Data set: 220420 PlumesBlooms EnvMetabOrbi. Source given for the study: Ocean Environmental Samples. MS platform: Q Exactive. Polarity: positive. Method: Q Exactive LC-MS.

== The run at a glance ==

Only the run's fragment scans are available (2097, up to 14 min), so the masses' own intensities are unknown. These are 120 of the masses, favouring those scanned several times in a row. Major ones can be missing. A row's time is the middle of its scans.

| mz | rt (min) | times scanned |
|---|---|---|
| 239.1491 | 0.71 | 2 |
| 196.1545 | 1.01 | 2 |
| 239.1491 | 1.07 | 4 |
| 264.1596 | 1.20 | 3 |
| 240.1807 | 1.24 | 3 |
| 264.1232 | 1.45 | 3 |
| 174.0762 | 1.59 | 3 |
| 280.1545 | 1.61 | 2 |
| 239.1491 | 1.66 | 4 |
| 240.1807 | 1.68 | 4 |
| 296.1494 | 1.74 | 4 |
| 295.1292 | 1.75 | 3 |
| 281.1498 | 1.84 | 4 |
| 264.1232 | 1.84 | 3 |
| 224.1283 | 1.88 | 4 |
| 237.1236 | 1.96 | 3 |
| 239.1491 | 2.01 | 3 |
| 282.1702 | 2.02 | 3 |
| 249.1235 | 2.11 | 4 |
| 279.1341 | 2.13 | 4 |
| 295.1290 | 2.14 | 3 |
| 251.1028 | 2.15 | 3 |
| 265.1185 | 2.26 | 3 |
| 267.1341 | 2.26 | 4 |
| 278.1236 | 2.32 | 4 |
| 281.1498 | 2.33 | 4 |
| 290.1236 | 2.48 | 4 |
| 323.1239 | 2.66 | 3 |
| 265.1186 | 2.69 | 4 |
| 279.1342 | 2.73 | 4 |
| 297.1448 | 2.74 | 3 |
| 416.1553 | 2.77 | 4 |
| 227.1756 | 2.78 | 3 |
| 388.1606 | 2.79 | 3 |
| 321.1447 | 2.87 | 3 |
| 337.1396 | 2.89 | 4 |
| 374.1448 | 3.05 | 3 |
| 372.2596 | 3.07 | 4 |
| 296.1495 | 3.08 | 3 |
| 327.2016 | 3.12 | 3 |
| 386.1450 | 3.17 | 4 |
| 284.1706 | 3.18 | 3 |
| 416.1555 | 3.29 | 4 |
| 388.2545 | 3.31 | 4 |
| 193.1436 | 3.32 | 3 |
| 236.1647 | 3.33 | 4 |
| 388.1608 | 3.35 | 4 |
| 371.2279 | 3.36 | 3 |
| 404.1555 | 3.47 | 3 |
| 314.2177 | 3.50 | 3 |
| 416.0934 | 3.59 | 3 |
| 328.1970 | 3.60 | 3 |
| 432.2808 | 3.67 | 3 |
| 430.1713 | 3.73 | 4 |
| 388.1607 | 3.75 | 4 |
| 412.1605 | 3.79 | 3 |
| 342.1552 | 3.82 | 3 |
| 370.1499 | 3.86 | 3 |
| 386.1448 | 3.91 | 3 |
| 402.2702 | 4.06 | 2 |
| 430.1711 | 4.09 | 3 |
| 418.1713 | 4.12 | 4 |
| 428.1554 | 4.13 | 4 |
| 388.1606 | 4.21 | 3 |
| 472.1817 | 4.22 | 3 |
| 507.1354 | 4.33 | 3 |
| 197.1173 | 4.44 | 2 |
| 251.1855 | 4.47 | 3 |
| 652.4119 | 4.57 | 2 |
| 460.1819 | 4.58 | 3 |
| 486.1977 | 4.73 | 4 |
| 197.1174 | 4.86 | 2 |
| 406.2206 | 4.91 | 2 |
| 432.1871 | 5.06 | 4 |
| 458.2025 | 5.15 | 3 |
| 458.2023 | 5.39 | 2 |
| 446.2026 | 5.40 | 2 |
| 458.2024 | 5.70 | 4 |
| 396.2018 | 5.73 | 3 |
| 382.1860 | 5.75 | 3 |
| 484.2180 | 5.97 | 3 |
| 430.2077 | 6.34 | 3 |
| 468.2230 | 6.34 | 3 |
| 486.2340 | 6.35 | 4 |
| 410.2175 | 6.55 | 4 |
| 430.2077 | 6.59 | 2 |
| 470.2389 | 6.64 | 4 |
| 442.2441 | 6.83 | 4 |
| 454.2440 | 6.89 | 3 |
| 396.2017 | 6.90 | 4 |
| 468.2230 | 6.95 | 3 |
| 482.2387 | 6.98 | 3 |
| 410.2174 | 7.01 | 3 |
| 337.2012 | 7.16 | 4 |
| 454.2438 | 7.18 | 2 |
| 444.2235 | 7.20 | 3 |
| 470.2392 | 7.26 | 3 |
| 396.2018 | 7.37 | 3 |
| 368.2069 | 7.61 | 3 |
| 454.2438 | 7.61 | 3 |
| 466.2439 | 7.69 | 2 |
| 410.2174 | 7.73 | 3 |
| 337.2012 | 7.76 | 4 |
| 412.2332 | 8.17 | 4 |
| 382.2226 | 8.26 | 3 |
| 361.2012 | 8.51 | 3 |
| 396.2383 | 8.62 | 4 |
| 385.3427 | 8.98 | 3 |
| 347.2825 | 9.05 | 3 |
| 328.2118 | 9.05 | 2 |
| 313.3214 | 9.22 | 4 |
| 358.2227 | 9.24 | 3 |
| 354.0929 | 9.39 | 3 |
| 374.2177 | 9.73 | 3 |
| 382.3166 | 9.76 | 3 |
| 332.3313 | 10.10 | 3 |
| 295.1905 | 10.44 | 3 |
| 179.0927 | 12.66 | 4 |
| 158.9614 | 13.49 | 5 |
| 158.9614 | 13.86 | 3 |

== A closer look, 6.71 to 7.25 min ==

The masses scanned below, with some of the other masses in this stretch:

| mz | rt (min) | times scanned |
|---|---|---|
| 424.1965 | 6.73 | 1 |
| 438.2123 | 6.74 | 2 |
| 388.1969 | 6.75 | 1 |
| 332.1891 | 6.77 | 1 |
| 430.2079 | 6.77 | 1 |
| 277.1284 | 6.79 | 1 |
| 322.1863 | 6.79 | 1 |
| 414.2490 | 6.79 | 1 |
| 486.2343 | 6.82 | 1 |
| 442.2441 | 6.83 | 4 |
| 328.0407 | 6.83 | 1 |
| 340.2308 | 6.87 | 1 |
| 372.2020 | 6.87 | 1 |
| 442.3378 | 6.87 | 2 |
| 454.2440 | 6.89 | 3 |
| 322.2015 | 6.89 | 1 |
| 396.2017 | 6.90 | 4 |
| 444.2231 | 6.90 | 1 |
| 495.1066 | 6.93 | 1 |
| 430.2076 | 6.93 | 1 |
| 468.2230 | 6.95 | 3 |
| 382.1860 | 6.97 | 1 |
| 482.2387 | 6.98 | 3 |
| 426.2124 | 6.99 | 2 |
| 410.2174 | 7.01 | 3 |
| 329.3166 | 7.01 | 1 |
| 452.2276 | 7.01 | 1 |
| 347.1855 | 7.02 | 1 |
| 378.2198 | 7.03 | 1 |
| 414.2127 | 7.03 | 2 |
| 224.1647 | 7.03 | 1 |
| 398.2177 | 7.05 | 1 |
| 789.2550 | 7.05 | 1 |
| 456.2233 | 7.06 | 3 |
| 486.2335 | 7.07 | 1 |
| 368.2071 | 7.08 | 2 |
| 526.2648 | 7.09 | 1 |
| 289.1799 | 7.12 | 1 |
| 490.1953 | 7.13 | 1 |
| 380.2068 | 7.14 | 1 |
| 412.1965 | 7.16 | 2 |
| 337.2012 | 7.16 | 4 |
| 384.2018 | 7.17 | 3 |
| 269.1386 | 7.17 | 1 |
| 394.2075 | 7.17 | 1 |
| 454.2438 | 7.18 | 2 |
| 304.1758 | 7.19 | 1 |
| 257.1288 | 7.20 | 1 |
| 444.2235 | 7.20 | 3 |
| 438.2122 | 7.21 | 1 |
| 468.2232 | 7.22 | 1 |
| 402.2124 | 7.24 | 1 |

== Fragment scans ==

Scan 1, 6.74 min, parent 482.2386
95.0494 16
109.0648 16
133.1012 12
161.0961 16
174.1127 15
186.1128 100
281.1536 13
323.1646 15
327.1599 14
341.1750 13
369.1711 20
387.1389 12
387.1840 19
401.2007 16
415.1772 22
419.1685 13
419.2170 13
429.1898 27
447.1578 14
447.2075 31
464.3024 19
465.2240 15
The ion is C24H36NO9+. Confidence 0.97.
Peaks: 369.1711 C22H25O5+; 341.1750 C21H25O4+; 323.1646 C21H23O3+; 186.1128 C9H16NO3+; 174.1127 C8H16NO3+; 161.0961 C11H13O+; 133.1012 C10H13+; 109.0648 C7H9O+; 95.0494 C6H7O+

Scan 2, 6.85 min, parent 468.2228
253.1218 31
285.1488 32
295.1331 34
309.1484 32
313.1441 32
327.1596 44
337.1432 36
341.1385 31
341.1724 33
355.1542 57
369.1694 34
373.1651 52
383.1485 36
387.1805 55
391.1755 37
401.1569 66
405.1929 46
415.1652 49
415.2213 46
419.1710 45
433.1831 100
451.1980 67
The ion is C23H34NO9+. Confidence 0.99.
Peaks: 451.1980 C23H31O9+ (NH3 lost); 419.1710 C22H27O8+; 415.2213 C20H33NO8+•; 391.1755 C21H27O7+ (C2H7NO2 lost); 387.1805 C22H27O6+; 383.1485 C22H23O6+; 373.1651 C21H25O6+; 369.1694 C22H25O5+; 355.1542 C21H23O5+; 341.1385 C20H21O5+; 337.1432 C21H21O4+; 327.1596 C20H23O4+; 309.1484 C20H21O3+; 285.1488 C18H21O3+; 253.1218 C17H17O2+

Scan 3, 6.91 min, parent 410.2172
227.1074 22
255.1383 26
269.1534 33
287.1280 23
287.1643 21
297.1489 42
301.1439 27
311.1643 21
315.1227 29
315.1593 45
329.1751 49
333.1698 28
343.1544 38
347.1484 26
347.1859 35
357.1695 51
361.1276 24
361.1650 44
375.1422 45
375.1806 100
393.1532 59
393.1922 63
Likely formula C21H28O7 ([M+NH4]+, ion C21H32NO7+). Confidence 0.96.
Peaks: 393.1922 C21H29O7+ (NH3 lost); 375.1806 C21H27O6+ (H2O + NH3 lost); 361.1650 C20H25O6+; 357.1695 C21H25O5+ (2 H2O + NH3 lost); 347.1859 C20H27O5+ (CH5NO2 lost); 347.1484 C19H23O6+; 343.1544 C20H23O5+; 333.1698 C19H25O5+ (C2H7NO2 lost); 329.1751 C20H25O4+; 315.1593 C19H23O4+; 315.1227 C18H19O5+; 311.1643 C20H23O3+; 301.1439 C18H21O4+; 297.1489 C19H21O3+; 287.1643 C18H23O3+; 269.1534 C18H21O2+

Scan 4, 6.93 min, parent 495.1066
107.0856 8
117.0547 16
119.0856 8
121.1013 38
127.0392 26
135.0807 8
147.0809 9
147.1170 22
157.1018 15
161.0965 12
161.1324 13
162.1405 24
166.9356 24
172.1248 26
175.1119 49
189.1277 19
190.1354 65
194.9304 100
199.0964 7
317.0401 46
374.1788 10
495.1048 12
Small ions: 161.1324 C12H17+, 157.1018 C12H13+, 147.1170 C11H15+, 135.0807 C9H11O+, 127.0392 C6H7O3+, 121.1013 C9H13+, 119.0856 C9H11+, 117.0547 C5H9O3+, 107.0856 C8H11+.

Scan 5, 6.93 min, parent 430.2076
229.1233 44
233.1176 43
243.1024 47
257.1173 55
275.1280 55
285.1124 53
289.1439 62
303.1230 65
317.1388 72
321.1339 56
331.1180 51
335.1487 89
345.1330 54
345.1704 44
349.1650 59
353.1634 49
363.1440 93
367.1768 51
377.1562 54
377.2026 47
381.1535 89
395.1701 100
Likely formula C20H28O9 ([M+NH4]+, ion C20H32NO9+). Confidence 0.97.
Peaks: 395.1701 C20H27O8+ (H2O + NH3 lost); 363.1440 C19H23O7+; 349.1650 C19H25O6+; 345.1330 C19H21O6+; 335.1487 C18H23O6+; 331.1180 C18H19O6+; 321.1339 C17H21O6+; 317.1388 C18H21O5+; 303.1230 C17H19O5+; 289.1439 C17H21O4+; 285.1124 C17H17O4+; 233.1176 C14H17O3+; 229.1233 C15H17O2+

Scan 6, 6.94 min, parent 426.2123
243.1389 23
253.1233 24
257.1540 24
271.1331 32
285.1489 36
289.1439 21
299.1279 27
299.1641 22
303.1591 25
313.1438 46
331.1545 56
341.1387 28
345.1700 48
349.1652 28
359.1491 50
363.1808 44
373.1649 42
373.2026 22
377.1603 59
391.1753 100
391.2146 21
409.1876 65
Likely formula C21H28O8 ([M+NH4]+, ion C21H32NO8+). Confidence 0.95.
Peaks: 391.1753 C21H27O7+ (H2O + NH3 lost); 377.1603 C20H25O7+; 373.1649 C21H25O6+ (2 H2O + NH3 lost); 363.1808 C20H27O6+ (CH5NO2 lost); 359.1491 C20H23O6+; 349.1652 C19H25O6+ (C2H7NO2 lost); 345.1700 C20H25O5+; 341.1387 C20H21O5+; 331.1545 C19H23O5+; 313.1438 C19H21O4+; 303.1591 C18H23O4+; 299.1641 C19H23O3+; 299.1279 C18H19O4+; 289.1439 C17H21O4+; 285.1489 C18H21O3+; 257.1540 C17H21O2+; 243.1389 C16H19O2+

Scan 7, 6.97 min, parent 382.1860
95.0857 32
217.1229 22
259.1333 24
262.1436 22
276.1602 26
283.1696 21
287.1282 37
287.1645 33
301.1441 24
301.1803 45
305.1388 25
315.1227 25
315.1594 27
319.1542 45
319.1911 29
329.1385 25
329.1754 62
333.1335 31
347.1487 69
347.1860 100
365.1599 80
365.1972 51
The ion is C19H28NO7+. Confidence 0.97.
Peaks: 365.1599 C19H25O7+ (NH3 lost); 347.1487 C19H23O6+ (H2O + NH3 lost); 333.1335 C18H21O6+; 329.1385 C19H21O5+ (2 H2O + NH3 lost); 319.1542 C18H23O5+ (CH5NO2 lost); 315.1227 C18H19O5+; 305.1388 C17H21O5+ (C2H7NO2 lost); 301.1441 C18H21O4+; 287.1645 C18H23O3+ (CH5NO4 lost); 287.1282 C17H19O4+; 276.1602 C16H22NO3+; 262.1436 C15H20NO3+; 259.1333 C16H19O3+; 217.1229 C14H17O2+; 95.0857 C7H11+

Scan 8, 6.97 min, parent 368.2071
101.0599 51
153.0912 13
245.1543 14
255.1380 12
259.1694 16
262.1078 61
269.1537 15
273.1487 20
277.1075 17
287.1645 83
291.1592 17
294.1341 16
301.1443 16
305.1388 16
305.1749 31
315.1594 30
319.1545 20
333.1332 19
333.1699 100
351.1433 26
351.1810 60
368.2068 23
Likely formula C19H26O6 ([M+NH4]+, ion C19H30NO6+). Confidence 0.97.
Peaks: 368.2068 C19H30NO6+ precursor; 351.1810 C19H27O6+ (NH3 lost); 333.1699 C19H25O5+ (H2O + NH3 lost); 319.1545 C18H23O5+; 315.1594 C19H23O4+ (2 H2O + NH3 lost); 305.1749 C18H25O4+ (CH5NO2 lost); 305.1388 C17H21O5+; 301.1443 C18H21O4+; 294.1341 C15H20NO5+ (C4H10O lost); 291.1592 C17H23O4+ (C2H7NO2 lost); 287.1645 C18H23O3+; 273.1487 C17H21O3+; 269.1537 C18H21O2+; 259.1694 C17H23O2+; 255.1380 C17H19O2+; 245.1543 C16H21O2+; 153.0912 C9H13O2+; 101.0599 C5H9O2+

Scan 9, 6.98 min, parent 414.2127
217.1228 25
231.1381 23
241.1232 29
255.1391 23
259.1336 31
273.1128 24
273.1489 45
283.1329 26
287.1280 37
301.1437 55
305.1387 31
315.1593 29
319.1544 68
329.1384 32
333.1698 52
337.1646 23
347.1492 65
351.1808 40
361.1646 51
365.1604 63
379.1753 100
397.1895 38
Likely formula C20H28O8 ([M+NH4]+, ion C20H32NO8+). Confidence 0.96.
Peaks: 379.1753 C20H27O7+ (H2O + NH3 lost); 365.1604 C19H25O7+; 361.1646 C20H25O6+ (2 H2O + NH3 lost); 351.1808 C19H27O6+ (CH5NO2 lost); 347.1492 C19H23O6+; 337.1646 C18H25O6+ (C2H7NO2 lost); 333.1698 C19H25O5+; 329.1384 C19H21O5+; 319.1544 C18H23O5+; 315.1593 C19H23O4+; 305.1387 C17H21O5+; 301.1437 C18H21O4+; 287.1280 C17H19O4+; 283.1329 C18H19O3+; 273.1489 C17H21O3+; 255.1391 C17H19O2+; 231.1381 C15H19O2+; 217.1228 C14H17O2+

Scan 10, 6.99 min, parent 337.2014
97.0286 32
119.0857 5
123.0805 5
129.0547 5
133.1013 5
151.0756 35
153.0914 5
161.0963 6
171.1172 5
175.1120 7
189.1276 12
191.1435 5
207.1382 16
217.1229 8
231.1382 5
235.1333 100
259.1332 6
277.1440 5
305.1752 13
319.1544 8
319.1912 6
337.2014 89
The ion is C19H29O5+. Confidence 1.00.
Peaks: 337.2014 C19H29O5+ precursor; 319.1912 C19H27O4+ (H2O lost); 305.1752 C18H25O4+ (CH4O lost); 277.1440 C16H21O4+ (C3H8O lost); 259.1332 C16H19O3+; 235.1333 C14H19O3+; 231.1382 C15H19O2+; 217.1229 C14H17O2+; 207.1382 C13H19O2+; 191.1435 C13H19O+; 189.1276 C13H17O+; 175.1120 C12H15O+; 171.1172 C13H15+; 161.0963 C11H13O+; 153.0914 C9H13O2+; 151.0756 C9H11O2+; 133.1013 C10H13+; 129.0547 C6H9O3+; 123.0805 C8H11O+; 119.0857 C9H11+; 97.0286 C5H5O2+

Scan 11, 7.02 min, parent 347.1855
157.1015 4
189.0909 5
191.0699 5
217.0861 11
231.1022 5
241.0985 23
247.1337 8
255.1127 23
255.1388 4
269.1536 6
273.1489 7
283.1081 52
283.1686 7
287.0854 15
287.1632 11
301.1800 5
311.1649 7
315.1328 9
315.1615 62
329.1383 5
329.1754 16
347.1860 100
The ion is C20H27O5+.

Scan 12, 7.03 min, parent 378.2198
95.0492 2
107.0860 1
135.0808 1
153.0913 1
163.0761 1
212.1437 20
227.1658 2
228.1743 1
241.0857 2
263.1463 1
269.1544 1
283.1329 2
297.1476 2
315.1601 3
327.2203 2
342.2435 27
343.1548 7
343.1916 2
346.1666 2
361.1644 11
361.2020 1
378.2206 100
Neutral losses: HCl to 342.2435. Small ions: 107.0860 C8H11+, 95.0492 C6H7O+.

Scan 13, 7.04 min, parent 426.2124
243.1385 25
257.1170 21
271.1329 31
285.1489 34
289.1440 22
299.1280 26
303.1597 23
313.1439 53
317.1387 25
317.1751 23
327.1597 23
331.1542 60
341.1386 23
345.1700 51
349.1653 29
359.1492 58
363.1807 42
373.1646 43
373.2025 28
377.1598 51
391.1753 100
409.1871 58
Likely formula C21H28O8 ([M+NH4]+, ion C21H32NO8+). Confidence 0.97.
Peaks: 409.1871 C21H29O8+ (NH3 lost); 391.1753 C21H27O7+ (H2O + NH3 lost); 377.1598 C20H25O7+; 373.1646 C21H25O6+ (2 H2O + NH3 lost); 363.1807 C20H27O6+ (CH5NO2 lost); 359.1492 C20H23O6+; 349.1653 C19H25O6+ (C2H7NO2 lost); 345.1700 C20H25O5+; 341.1386 C20H21O5+; 331.1542 C19H23O5+; 327.1597 C20H23O4+; 317.1751 C19H25O4+; 317.1387 C18H21O5+; 313.1439 C19H21O4+; 303.1597 C18H23O4+; 299.1280 C18H19O4+; 289.1440 C17H21O4+; 285.1489 C18H21O3+; 243.1385 C16H19O2+

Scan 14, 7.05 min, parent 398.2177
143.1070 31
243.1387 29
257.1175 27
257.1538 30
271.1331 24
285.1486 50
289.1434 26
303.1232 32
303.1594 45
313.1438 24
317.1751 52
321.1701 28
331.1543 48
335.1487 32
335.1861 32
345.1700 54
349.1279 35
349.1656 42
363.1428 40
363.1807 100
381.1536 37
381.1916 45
Likely formula C20H28O7 ([M+NH4]+, ion C20H32NO7+). Confidence 0.98.
Peaks: 381.1916 C20H29O7+ (NH3 lost); 363.1807 C20H27O6+ (H2O + NH3 lost); 349.1656 C19H25O6+; 345.1700 C20H25O5+ (2 H2O + NH3 lost); 335.1861 C19H27O5+ (CH5NO2 lost); 335.1487 C18H23O6+; 331.1543 C19H23O5+; 321.1701 C18H25O5+ (C2H7NO2 lost); 317.1751 C19H25O4+; 313.1438 C19H21O4+; 303.1594 C18H23O4+; 303.1232 C17H19O5+; 289.1434 C17H21O4+; 285.1486 C18H21O3+; 271.1331 C17H19O3+; 257.1538 C17H21O2+; 143.1070 C8H15O2+

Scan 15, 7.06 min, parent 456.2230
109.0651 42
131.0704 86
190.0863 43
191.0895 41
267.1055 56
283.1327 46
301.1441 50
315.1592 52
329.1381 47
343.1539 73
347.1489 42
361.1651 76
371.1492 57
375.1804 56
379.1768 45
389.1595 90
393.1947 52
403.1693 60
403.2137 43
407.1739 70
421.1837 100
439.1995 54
The ion is C22H34NO9+. Confidence 1.00.
Peaks: 389.1595 C21H25O7+; 375.1804 C21H27O6+; 371.1492 C21H23O6+; 361.1651 C20H25O6+; 347.1489 C19H23O6+; 343.1539 C20H23O5+; 329.1381 C19H21O5+; 315.1592 C19H23O4+; 190.0863 C11H12NO2+; 131.0704 C6H11O3+; 109.0651 C7H9O+

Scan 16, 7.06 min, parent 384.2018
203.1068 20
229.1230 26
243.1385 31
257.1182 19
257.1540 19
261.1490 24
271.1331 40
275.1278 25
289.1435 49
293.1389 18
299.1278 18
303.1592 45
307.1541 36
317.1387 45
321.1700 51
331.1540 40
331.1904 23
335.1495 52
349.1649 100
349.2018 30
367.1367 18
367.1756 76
Likely formula C19H26O7 ([M+NH4]+, ion C19H30NO7+). Confidence 0.98.
Peaks: 367.1756 C19H27O7+ (NH3 lost); 349.1649 C19H25O6+ (H2O + NH3 lost); 335.1495 C18H23O6+; 331.1540 C19H23O5+ (2 H2O + NH3 lost); 321.1700 C18H25O5+ (CH5NO2 lost); 317.1387 C18H21O5+; 307.1541 C17H23O5+ (C2H7NO2 lost); 303.1592 C18H23O4+; 299.1278 C18H19O4+; 293.1389 C16H21O5+ (C3H9NO2 lost); 289.1435 C17H21O4+; 275.1278 C16H19O4+; 271.1331 C17H19O3+; 261.1490 C16H21O3+; 257.1540 C17H21O2+; 257.1182 C16H17O3+; 243.1385 C16H19O2+; 203.1068 C13H15O2+

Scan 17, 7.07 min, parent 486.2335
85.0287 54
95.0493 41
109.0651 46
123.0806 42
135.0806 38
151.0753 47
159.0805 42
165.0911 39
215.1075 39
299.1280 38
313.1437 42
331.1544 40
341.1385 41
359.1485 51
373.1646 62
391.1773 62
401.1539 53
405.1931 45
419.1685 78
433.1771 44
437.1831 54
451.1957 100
Likely formula C23H32O10 ([M+NH4]+, ion C23H36NO10+). Confidence 0.95.
Peaks: 451.1957 C23H31O9+ (H2O + NH3 lost); 373.1646 C21H25O6+; 359.1485 C20H23O6+; 341.1385 C20H21O5+; 215.1075 C14H15O2+; 165.0911 C10H13O2+; 159.0805 C11H11O+; 151.0753 C9H11O2+; 135.0806 C9H11O+; 123.0806 C8H11O+; 109.0651 C7H9O+; 95.0493 C6H7O+; 85.0287 C4H5O2+

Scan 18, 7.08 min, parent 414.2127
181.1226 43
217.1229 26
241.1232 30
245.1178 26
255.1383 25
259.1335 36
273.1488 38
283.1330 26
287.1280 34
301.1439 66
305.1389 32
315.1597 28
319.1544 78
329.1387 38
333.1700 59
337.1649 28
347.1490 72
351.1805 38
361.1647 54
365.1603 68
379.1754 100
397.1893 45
Likely formula C20H28O8 ([M+NH4]+, ion C20H32NO8+). Confidence 0.95.
Peaks: 379.1754 C20H27O7+ (H2O + NH3 lost); 365.1603 C19H25O7+; 361.1647 C20H25O6+ (2 H2O + NH3 lost); 351.1805 C19H27O6+ (CH5NO2 lost); 347.1490 C19H23O6+; 337.1649 C18H25O6+ (C2H7NO2 lost); 333.1700 C19H25O5+; 329.1387 C19H21O5+; 319.1544 C18H23O5+; 315.1597 C19H23O4+; 305.1389 C17H21O5+; 301.1439 C18H21O4+; 287.1280 C17H19O4+; 283.1330 C18H19O3+; 273.1488 C17H21O3+; 255.1383 C17H19O2+; 217.1229 C14H17O2+; 181.1226 C11H17O2+

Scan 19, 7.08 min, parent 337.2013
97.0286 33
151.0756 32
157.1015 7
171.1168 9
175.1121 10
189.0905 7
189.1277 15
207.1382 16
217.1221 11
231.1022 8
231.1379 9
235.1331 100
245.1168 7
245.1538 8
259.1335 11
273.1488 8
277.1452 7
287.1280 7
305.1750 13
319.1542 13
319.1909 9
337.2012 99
Likely formula C19H28O5 ([M+H]+, ion C19H29O5+). Confidence 0.81.
Peaks: 337.2012 C19H29O5+ precursor; 319.1909 C19H27O4+ (H2O lost); 305.1750 C18H25O4+ (CH4O lost); 273.1488 C17H21O3+; 259.1335 C16H19O3+; 245.1538 C16H21O2+ (C3H8O3 lost); 235.1331 C14H19O3+; 231.1379 C15H19O2+; 217.1221 C14H17O2+; 207.1382 C13H19O2+; 189.1277 C13H17O+; 189.0905 C12H13O2+; 175.1121 C12H15O+; 171.1168 C13H15+; 157.1015 C12H13+; 151.0756 C9H11O2+; 97.0286 C5H5O2+

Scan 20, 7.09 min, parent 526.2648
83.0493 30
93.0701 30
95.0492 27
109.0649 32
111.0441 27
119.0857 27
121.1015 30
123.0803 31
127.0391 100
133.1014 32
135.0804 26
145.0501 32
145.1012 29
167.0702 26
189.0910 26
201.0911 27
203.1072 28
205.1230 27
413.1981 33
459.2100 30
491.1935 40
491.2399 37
Tentative composition C26H40NO10+. Confidence 0.54.
Peaks: 459.2100 C21H33NO10+•; 205.1230 C13H17O2+; 203.1072 C13H15O2+; 201.0911 C13H13O2+; 189.0910 C12H13O2+; 167.0702 C9H11O3+; 145.1012 C11H13+; 145.0501 C6H9O4+; 135.0804 C9H11O+; 133.1014 C10H13+; 127.0391 C6H7O3+; 123.0803 C8H11O+; 121.1015 C9H13+; 119.0857 C9H11+; 111.0441 C6H7O2+; 109.0649 C7H9O+; 95.0492 C6H7O+; 93.0701 C7H9+; 83.0493 C5H7O+

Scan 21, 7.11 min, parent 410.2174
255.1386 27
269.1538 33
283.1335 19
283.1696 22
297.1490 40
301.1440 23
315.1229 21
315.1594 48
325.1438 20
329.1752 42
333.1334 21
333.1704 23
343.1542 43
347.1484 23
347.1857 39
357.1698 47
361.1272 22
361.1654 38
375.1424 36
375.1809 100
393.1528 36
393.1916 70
Likely formula C21H28O7 ([M+NH4]+, ion C21H32NO7+). Confidence 0.94.
Peaks: 393.1916 C21H29O7+ (NH3 lost); 375.1809 C21H27O6+ (H2O + NH3 lost); 361.1654 C20H25O6+; 357.1698 C21H25O5+ (2 H2O + NH3 lost); 347.1857 C20H27O5+ (CH5NO2 lost); 347.1484 C19H23O6+; 343.1542 C20H23O5+; 333.1704 C19H25O5+ (C2H7NO2 lost); 333.1334 C18H21O6+; 329.1752 C20H25O4+; 325.1438 C20H21O4+; 315.1594 C19H23O4+; 315.1229 C18H19O5+; 301.1440 C18H21O4+; 297.1490 C19H21O3+; 283.1696 C19H23O2+; 283.1335 C18H19O3+; 269.1538 C18H21O2+

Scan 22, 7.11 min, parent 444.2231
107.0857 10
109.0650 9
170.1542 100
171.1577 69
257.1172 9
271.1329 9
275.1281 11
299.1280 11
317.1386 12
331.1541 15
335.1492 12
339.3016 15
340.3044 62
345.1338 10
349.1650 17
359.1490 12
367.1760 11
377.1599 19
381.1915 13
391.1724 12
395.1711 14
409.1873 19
The ion is C21H34NO9+. Confidence 0.96.
Peaks: 409.1873 C21H29O8+ (H2O + NH3 lost); 395.1711 C20H27O8+; 381.1915 C20H29O7+ (CH5NO2 lost); 377.1599 C20H25O7+; 367.1760 C19H27O7+ (C2H7NO2 lost); 359.1490 C20H23O6+; 349.1650 C19H25O6+; 345.1338 C19H21O6+; 335.1492 C18H23O6+; 331.1541 C19H23O5+; 317.1386 C18H21O5+; 299.1280 C18H19O4+; 170.1542 C10H20NO+; 109.0650 C7H9O+; 107.0857 C8H11+

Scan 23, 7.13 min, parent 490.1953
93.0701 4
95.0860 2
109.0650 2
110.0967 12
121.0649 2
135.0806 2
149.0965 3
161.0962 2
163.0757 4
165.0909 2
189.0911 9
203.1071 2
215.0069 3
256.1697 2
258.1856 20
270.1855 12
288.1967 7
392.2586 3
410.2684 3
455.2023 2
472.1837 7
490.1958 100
Tentative formulas, best first: C25H29N3NaO6+ 0.27; C26H37BrNO3+ 0.21; C22H33KN3O7+ 0.20. Small ions: 149.0965 C10H13O+, 135.0806 C9H11O+, 121.0649 C8H9O+, 110.0967 C7H12N+, 109.0650 C7H9O+, 95.0860 C7H11+, 93.0701 C7H9+.

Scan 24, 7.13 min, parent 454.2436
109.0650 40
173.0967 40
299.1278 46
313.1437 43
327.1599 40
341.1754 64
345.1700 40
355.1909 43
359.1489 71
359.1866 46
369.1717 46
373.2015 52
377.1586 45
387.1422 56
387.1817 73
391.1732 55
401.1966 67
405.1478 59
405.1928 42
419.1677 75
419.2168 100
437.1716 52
Likely formula C23H32O8 ([M+NH4]+, ion C23H36NO8+). Confidence 0.95.
Peaks: 401.1966 C23H29O6+ (2 H2O + NH3 lost); 387.1817 C22H27O6+; 373.2015 C22H29O5+; 359.1866 C21H27O5+; 359.1489 C20H23O6+; 355.1909 C22H27O4+; 345.1700 C20H25O5+; 341.1754 C21H25O4+; 327.1599 C20H23O4+; 173.0967 C12H13O+; 109.0650 C7H9O+

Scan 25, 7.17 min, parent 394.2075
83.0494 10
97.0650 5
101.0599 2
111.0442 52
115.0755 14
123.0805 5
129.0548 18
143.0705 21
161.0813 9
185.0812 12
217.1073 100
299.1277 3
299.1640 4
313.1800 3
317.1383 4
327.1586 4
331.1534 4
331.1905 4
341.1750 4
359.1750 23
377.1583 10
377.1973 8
Likely formula C17H28O9 ([M+NH4]+, ion C17H32NO9+). Confidence 0.99.
Peaks: 217.1073 C10H17O5+; 185.0812 C9H13O4+; 161.0813 C7H13O4+; 143.0705 C7H11O3+; 129.0548 C6H9O3+; 123.0805 C8H11O+; 115.0755 C6H11O2+; 111.0442 C6H7O2+; 97.0650 C6H9O+; 83.0494 C5H7O+

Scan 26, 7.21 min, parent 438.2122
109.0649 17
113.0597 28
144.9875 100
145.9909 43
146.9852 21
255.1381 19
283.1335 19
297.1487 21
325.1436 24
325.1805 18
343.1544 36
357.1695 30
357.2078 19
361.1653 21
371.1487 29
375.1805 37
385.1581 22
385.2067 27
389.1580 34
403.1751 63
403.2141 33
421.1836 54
Likely formula C22H28O8 ([M+NH4]+, ion C22H32NO8+). Confidence 0.98.
Peaks: 403.1751 C22H27O7+ (H2O + NH3 lost); 375.1805 C21H27O6+ (CH5NO2 lost); 371.1487 C21H23O6+; 361.1653 C20H25O6+ (C2H7NO2 lost); 357.1695 C21H25O5+; 343.1544 C20H23O5+; 325.1805 C21H25O3+; 325.1436 C20H21O4+; 297.1487 C19H21O3+; 255.1381 C17H19O2+; 113.0597 C6H9O2+; 109.0649 C7H9O+

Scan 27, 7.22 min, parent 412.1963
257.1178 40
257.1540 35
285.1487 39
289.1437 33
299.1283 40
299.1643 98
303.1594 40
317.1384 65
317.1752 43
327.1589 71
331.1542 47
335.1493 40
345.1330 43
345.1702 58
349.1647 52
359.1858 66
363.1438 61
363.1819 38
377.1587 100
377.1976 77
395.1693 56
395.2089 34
Likely formula C20H26O8 ([M+NH4]+, ion C20H30NO8+). Confidence 0.95.
Peaks: 363.1438 C19H23O7+; 349.1647 C19H25O6+ (CH5NO2 lost); 345.1330 C19H21O6+; 335.1493 C18H23O6+ (C2H7NO2 lost); 331.1542 C19H23O5+; 317.1752 C19H25O4+ (CH5NO4 lost); 317.1384 C18H21O5+; 303.1594 C18H23O4+; 299.1643 C19H23O3+; 299.1283 C18H19O4+; 289.1437 C17H21O4+; 285.1487 C18H21O3+; 257.1540 C17H21O2+

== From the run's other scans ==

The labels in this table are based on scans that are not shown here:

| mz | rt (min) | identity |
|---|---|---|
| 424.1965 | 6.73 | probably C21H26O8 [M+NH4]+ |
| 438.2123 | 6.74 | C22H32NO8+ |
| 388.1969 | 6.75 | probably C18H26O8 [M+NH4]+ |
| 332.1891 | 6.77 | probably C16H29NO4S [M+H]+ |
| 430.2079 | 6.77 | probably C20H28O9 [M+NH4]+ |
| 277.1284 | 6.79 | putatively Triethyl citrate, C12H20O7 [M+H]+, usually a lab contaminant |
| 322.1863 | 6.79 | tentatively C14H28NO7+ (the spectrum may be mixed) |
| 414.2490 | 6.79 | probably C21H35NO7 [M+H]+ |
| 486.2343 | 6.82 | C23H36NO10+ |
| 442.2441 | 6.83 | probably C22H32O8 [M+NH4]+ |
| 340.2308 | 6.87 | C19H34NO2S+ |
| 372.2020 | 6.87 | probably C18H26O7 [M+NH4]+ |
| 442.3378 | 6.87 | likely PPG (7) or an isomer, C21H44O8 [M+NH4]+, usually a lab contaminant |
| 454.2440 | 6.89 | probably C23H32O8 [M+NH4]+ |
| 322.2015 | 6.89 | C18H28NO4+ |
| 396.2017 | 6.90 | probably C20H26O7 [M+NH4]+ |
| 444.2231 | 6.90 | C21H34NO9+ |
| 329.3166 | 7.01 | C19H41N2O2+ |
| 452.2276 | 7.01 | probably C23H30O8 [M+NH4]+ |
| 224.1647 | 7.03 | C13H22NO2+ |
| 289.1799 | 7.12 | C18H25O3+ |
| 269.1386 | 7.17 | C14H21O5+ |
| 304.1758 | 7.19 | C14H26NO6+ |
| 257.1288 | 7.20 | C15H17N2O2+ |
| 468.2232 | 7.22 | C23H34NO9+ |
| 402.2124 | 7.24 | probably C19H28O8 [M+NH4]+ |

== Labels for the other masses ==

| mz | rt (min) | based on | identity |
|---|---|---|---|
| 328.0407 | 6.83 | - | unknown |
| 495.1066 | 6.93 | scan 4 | unknown |
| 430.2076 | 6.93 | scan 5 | probably C20H28O9 [M+NH4]+ |
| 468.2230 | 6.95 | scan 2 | C23H34NO9+ |
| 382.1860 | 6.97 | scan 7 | C19H28NO7+ |
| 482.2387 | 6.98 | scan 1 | C24H36NO9+ |
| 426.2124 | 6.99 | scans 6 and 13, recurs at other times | probably C21H28O8 [M+NH4]+ (perhaps background, or a peak's tail) |
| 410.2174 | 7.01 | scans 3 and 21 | probably C21H28O7 [M+NH4]+ |
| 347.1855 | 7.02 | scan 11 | probably C20H27O5+ |
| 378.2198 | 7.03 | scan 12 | unknown |
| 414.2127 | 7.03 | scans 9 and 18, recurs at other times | probably C20H28O8 [M+NH4]+ (perhaps background, or a peak's tail) |
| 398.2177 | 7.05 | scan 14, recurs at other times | probably C20H28O7 [M+NH4]+ (perhaps background, or a peak's tail) |
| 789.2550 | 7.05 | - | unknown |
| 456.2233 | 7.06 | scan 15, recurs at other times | C22H34NO9+ (perhaps background, or a peak's tail) |
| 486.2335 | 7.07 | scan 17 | probably C23H32O10 [M+NH4]+ |
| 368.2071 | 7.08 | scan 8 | probably C19H26O6 [M+NH4]+ |
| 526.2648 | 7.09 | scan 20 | tentatively C26H40NO10+ |
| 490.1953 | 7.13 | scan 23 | unknown |
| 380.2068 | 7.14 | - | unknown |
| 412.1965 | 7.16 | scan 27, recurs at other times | probably C20H26O8 [M+NH4]+ (perhaps background, or a peak's tail) |
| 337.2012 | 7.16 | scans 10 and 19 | probably C19H28O5 [M+H]+ |
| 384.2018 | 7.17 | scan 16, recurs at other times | probably C19H26O7 [M+NH4]+ (perhaps background, or a peak's tail) |
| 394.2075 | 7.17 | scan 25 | probably C17H28O9 [M+NH4]+ |
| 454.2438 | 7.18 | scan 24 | probably C23H32O8 [M+NH4]+ |
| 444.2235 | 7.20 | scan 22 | C21H34NO9+ |
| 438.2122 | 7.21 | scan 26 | probably C22H28O8 [M+NH4]+ |